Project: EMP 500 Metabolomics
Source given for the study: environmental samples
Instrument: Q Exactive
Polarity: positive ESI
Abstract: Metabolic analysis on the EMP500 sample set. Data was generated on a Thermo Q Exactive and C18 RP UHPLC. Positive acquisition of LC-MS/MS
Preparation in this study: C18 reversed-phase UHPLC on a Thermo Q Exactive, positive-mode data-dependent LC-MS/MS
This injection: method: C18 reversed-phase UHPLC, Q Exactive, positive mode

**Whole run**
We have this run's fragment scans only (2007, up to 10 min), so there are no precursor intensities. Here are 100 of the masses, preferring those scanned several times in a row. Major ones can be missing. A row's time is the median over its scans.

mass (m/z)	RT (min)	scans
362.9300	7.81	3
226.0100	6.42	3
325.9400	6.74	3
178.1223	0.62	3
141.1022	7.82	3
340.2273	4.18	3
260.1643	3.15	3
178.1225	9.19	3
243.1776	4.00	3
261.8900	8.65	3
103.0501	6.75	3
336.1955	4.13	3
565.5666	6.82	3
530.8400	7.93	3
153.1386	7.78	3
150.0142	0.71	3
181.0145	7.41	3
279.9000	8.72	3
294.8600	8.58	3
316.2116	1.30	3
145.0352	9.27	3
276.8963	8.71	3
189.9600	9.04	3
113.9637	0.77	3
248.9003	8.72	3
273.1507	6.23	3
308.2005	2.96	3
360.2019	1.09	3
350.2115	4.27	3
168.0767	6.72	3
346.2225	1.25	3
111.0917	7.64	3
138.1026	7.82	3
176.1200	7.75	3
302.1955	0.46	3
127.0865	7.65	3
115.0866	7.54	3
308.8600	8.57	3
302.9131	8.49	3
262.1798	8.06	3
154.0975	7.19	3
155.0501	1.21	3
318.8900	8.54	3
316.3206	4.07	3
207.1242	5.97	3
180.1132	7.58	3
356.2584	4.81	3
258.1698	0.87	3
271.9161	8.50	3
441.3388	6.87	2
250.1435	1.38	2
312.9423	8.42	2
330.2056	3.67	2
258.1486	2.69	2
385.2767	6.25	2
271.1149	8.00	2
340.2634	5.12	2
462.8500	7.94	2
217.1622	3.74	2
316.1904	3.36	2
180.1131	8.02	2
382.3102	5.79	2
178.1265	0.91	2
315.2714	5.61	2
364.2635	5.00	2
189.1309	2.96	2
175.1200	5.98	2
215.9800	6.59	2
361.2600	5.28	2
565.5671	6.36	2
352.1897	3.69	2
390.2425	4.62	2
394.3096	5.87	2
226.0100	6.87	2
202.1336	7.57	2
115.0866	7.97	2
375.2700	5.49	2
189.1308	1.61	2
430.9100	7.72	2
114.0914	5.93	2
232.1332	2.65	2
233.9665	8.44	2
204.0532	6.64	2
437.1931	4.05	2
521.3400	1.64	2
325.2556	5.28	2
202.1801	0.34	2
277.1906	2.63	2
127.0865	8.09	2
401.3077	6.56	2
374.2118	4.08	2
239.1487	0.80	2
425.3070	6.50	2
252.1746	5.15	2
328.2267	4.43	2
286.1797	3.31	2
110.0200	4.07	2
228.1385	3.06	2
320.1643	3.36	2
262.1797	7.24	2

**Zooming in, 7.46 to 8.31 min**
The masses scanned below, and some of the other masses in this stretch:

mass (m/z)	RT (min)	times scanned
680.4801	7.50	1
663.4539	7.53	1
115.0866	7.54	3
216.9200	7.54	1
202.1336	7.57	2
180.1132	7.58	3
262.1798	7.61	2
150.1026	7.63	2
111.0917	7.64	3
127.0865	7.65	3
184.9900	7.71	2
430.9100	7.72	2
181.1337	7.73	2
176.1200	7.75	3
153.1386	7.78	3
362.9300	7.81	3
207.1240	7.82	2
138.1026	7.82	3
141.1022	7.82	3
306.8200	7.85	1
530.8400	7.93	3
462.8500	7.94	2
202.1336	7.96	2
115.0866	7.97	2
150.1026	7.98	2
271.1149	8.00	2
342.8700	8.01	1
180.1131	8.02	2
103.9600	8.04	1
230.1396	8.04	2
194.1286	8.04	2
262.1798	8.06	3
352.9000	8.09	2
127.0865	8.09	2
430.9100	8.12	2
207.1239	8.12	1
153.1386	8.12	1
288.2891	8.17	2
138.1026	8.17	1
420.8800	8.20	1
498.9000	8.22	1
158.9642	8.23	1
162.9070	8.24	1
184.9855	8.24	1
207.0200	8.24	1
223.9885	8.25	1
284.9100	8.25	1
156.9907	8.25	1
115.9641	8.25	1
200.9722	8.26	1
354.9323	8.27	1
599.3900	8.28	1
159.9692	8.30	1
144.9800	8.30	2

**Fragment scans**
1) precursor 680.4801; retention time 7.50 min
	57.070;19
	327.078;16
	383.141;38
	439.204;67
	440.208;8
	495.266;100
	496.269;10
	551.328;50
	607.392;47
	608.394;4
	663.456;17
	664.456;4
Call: Likely Tris(2,4-di-tert-butylphenyl)phosphate, CC(C)(C)c1ccc(OP(=O)(Oc2ccc(C(C)(C)C)cc2C(C)(C)C)Oc2ccc(C(C)(C)C)cc2C(C)(C)C)c(C(C)(C)C)c1 (C42H63O4P, [M+NH4]+). Estimated probability 0.86. Class: Organic phosphoric acids and derivatives.
Possible structures for C42H63O4P [M+NH4]+ (probability):
  Tris(2,4-di-tert-butylphenyl)phosphate, CC(C)(C)c1ccc(OP(=O)(Oc2ccc(C(C)(C)C)cc2C(C)(C)C)Oc2ccc(C(C)(C)C)cc2C(C)(C)C)c(C(C)(C)C)c1: 0.86
  not listed: 0.14
Fragment ions:
  663.456: C42H64O4P+ (NH3 lost)
  607.392: C38H56O4P+ (C4H11N lost)
  551.328: C34H48O4P+ (C8H19N lost)
  495.266: C30H40O4P+ (C12H27N lost)
  439.204: C26H32O4P+
  383.141: C22H24O4P+
  327.078: C18H16O4P+
  57.070: C4H9+ (*C(C)(C)C)

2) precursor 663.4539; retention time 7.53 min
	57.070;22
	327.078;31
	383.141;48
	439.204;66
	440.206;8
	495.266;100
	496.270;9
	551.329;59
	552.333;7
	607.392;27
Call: Elutes with scan 1, and together they fit one molecule, C42H63O4P, as [M+NH4]+ there and [M+H]+ here. Level 3: C42H63O4P | [M+H]+ | Tris(2,4-di-tert-butylphenyl)phosphate or isomer | CC(C)(C)c1ccc(OP(=O)(Oc2ccc(C(C)(C)C)cc2C(C)(C)C)Oc2ccc(C(C)(C)C)cc2C(C)(C)C)c(C(C)(C)C)c1. Class: Organic acids and derivatives / Organic phosphoric acids and derivatives.
Fragment ions:
  607.392: C38H56O4P+ (C4H8 lost)
  551.329: C34H48O4P+ (C8H16 lost)
  495.266: C30H40O4P+ (C12H24 lost)
  439.204: C26H32O4P+
  383.141: C22H24O4P+
  327.078: C18H16O4P+

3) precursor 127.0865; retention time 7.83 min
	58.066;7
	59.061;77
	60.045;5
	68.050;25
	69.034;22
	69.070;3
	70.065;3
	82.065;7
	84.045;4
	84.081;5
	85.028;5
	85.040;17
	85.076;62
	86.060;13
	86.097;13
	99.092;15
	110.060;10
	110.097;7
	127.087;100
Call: Composition C6H11N2O+; not identified further. Estimated probability 1.00.
Fragment ions:
  127.087: precursor
  110.060: C6H8NO+ (NH3 lost)
  99.092: C5H11N2+ (CO lost)
  86.060: C4H8NO+ (C2H3N lost)
  85.076: C4H9N2+ (C2H2O lost)
  85.040: C3H5N2O+ (C3H6 lost)
  84.081: C5H10N+ (HNCO lost)
  84.045: C4H6NO+ (C2H5N lost)
  82.065: C5H8N+ (CH3NO lost)
  70.065: C4H8N+ (C2H3NO lost)
  69.070: C5H9+ (CH2N2O lost)
  69.034: C4H5O+ (C2H6N2 lost)
  68.050: C4H6N+ (C2H5NO lost)
  60.045: C2H6NO+ (C4H5N lost)
  59.061: C2H7N2+ (C4H4O lost)
  58.066: C3H8N+ (C3H3NO lost)

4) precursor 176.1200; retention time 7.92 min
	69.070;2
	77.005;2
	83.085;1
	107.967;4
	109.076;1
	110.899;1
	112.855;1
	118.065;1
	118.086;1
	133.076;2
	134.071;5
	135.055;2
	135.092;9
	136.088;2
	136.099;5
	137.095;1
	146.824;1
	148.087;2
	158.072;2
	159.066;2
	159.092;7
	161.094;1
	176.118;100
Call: Composition C10H14N3+; not identified further. Estimated probability 0.90.
Fragment ions:
  176.118: precursor
  159.092: C10H11N2+ (NH3 lost)
  148.087: C8H10N3+ (C2H4 lost)
  136.099: C8H12N2+•
  136.088: C7H10N3+ (C3H4 lost)
  135.092: C8H11N2+ (C2H3N lost)
  134.071: C7H8N3+ (C3H6 lost)
  133.076: C8H9N2+ (C2H5N lost)
  118.065: C8H8N+ (C2H6N2 lost)
  109.076: C6H9N2+ (C4H5N lost)
  83.085: C6H11+ (C4H3N3 lost)
  69.070: C5H9+ (C5H5N3 lost)

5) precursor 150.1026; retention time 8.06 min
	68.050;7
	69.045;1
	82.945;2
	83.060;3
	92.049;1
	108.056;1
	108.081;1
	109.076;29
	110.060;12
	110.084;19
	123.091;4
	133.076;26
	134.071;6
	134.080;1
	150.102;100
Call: Composition C8H12N3+; not identified further. Estimated probability 1.00.
Fragment ions:
  150.102: precursor
  134.071: C7H8N3+ (CH4 lost)
  133.076: C8H9N2+ (NH3 lost)
  123.091: C7H11N2+ (HCN lost)
  109.076: C6H9N2+ (C2H3N lost)
  83.060: C4H7N2+ (C4H5N lost)
  68.050: C4H6N+ (C4H6N2 lost)

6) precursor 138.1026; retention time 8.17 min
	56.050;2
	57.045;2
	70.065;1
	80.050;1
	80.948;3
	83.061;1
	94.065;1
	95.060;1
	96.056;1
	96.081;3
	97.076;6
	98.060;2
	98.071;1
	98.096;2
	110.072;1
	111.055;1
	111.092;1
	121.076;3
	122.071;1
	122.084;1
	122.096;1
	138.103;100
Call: Composition C7H12N3+; not identified further. Estimated probability 1.00.
Fragment ions:
  138.103: precursor
  122.071: C6H8N3+ (CH4 lost)
  121.076: C7H9N2+ (NH3 lost)
  111.092: C6H11N2+ (HCN lost)
  110.072: C5H8N3+ (C2H4 lost)
  98.096: C6H12N+ (CN2 lost)
  98.071: C4H8N3+ (C3H4 lost)
  97.076: C5H9N2+ (C2H3N lost)
  96.081: C6H10N+ (CH2N2 lost)
  96.056: C4H6N3+ (C3H6 lost)
  95.060: C5H7N2+ (C2H5N lost)
  94.065: C6H8N+ (CH4N2 lost)
  83.061: C4H7N2+ (C3H5N lost)
  80.050: C5H6N+ (C2H6N2 lost)
  70.065: C4H8N+ (C3H4N2 lost)
  57.045: C2H5N2+ (C5H7N lost)
  56.050: C3H6N+ (C4H6N2 lost)

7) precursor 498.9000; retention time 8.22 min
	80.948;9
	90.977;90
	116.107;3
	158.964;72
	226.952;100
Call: Likely salt cluster ion. Estimated probability 0.96.

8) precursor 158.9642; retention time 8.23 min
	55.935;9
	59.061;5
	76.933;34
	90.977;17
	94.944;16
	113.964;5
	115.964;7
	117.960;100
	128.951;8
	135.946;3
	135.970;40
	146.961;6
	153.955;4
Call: Likely salt cluster ion. Estimated probability 0.80.

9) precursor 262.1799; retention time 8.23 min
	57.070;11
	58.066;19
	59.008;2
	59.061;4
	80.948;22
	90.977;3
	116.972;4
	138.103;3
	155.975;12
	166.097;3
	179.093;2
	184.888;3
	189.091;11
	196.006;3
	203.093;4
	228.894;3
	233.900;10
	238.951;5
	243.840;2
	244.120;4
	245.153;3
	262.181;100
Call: Best ion formula, uncertain: C16H24NO2+. This scan alone may not settle the call.

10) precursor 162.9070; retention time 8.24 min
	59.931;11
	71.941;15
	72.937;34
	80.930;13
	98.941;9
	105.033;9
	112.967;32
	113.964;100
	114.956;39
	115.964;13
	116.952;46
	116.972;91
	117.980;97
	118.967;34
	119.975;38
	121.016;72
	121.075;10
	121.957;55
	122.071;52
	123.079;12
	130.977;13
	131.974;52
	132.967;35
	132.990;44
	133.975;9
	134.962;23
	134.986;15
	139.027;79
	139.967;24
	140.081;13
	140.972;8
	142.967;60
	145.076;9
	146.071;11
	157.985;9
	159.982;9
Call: Likely inorganic or metal-containing ion. Estimated probability 0.80.

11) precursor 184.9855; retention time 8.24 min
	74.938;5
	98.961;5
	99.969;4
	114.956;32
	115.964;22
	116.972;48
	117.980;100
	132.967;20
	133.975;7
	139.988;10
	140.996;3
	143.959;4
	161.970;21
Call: Likely inorganic or metal-containing ion. Estimated probability 0.80.

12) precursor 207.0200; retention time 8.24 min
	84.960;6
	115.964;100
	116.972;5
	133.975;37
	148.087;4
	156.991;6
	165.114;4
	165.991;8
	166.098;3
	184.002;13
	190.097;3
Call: Likely inorganic or metal-containing ion. This scan alone may not settle the call. Estimated probability 0.78.

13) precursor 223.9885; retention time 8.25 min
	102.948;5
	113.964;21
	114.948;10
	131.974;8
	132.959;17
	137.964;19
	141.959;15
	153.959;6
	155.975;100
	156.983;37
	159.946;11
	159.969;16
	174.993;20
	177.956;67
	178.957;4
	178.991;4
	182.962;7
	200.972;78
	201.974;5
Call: Likely inorganic or metal-containing ion. Estimated probability 0.80.

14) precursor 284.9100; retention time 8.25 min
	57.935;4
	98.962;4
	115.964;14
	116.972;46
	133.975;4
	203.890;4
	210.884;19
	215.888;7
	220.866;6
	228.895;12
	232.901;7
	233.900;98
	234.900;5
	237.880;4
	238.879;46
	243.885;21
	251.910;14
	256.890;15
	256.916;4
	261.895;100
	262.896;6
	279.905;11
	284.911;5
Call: Likely inorganic or metal-containing ion. Estimated probability 0.80.

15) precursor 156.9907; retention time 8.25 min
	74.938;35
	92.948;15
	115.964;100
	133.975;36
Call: Likely inorganic or metal-containing ion. Estimated probability 0.80.

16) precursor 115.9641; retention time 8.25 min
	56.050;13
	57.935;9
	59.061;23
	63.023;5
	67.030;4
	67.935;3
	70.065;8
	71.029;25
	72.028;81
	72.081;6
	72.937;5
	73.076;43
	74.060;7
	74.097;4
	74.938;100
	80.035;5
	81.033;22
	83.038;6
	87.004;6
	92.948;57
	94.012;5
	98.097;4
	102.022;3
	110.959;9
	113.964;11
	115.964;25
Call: Probably not a sample metabolite as such: nickel adduct ion, NiC2H4NO+. This scan alone may not settle the call. Estimated probability 0.76.

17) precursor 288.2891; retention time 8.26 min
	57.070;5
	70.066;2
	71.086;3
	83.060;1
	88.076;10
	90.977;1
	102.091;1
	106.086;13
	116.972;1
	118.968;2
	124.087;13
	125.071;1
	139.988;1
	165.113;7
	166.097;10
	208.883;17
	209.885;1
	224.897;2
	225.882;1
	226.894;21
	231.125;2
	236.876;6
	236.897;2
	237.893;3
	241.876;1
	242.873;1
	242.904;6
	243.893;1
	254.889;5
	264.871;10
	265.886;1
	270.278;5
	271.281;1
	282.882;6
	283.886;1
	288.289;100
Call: Composition C17H38NO2+; not identified further. This scan alone may not settle the call.

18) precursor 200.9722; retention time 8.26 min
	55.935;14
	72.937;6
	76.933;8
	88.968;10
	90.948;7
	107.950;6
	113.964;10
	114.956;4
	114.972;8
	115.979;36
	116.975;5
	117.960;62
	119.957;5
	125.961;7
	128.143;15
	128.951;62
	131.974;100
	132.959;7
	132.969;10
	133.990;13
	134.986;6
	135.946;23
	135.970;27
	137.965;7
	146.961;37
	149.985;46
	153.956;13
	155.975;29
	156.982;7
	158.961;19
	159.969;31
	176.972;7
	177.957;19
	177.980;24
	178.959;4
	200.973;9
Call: Likely inorganic or metal-containing ion. Estimated probability 0.80.

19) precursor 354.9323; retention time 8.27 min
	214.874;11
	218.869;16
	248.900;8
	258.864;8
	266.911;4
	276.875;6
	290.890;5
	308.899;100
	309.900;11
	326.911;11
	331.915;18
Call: Likely inorganic or metal-containing ion. Estimated probability 0.80.

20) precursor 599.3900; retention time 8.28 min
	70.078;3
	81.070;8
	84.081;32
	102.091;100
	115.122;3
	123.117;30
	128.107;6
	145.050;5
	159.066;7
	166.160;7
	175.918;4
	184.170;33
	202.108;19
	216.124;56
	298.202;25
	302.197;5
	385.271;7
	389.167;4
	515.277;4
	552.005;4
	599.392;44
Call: Ranked ion formulas (unconfirmed): C31H55N2O9+, score 0.34. Small ions: 128.107 C7H14NO+, 123.117 C9H15+, 102.091 C5H12NO+, 84.081 C5H10N+, 81.070 C6H9+.

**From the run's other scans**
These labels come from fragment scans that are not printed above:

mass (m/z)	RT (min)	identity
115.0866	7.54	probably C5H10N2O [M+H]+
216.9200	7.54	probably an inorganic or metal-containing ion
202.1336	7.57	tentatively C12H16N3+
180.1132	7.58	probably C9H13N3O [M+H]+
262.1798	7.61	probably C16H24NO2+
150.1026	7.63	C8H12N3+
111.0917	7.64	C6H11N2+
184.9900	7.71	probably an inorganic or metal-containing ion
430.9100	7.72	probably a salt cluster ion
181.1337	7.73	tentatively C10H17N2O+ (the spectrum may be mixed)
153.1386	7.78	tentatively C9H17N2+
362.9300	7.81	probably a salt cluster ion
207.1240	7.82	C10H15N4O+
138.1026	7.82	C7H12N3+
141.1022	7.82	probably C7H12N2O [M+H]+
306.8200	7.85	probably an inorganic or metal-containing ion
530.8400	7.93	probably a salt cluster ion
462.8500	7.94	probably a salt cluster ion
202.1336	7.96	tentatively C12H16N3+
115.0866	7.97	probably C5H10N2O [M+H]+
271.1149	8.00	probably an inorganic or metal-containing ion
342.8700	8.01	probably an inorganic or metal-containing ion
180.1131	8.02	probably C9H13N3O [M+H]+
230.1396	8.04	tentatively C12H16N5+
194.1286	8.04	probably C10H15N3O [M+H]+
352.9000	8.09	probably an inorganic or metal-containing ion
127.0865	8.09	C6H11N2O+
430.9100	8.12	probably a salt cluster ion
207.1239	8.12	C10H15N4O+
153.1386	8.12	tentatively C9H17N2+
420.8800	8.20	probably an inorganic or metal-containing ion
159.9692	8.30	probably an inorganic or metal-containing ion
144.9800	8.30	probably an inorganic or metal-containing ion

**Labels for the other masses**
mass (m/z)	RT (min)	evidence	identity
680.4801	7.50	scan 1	likely Tris(2,4-di-tert-butylphenyl)phosphate, C42H63O4P [M+NH4]+, usually a lab contaminant
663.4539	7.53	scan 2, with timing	probably [M+H]+ of the molecule that gives 680.4801 (likely Tris(2,4-di-tert-butylphenyl)phosphate), usually a lab contaminant
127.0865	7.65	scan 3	C6H11N2O+
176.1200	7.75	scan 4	C10H14N3+
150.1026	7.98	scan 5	C8H12N3+
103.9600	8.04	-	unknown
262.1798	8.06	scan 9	tentatively C16H24NO2+
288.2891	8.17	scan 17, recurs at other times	probably C17H38NO2+ (perhaps background, or a peak's tail)
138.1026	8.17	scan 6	C7H12N3+
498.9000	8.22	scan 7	probably a salt cluster ion
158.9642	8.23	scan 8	probably a salt cluster ion
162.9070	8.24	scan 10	probably an inorganic or metal-containing ion
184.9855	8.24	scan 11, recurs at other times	probably an inorganic or metal-containing ion (perhaps background, or a peak's tail)
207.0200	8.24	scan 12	probably an inorganic or metal-containing ion
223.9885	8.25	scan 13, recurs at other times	probably an inorganic or metal-containing ion (perhaps background, or a peak's tail)
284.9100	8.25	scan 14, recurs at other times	probably an inorganic or metal-containing ion (perhaps background, or a peak's tail)
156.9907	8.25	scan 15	probably an inorganic or metal-containing ion
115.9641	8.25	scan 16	probably a nickel adduct ion
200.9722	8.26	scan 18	probably an inorganic or metal-containing ion
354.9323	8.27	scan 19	probably an inorganic or metal-containing ion
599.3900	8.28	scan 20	unknown

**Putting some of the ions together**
- At 7.50 min, 2 masses probably come from one molecule, likely Tris(2,4-di-tert-butylphenyl)phosphate (C42H63O4P), usually a lab contaminant: 680.4801 [M+NH4]+ and 663.4539 [M+H]+.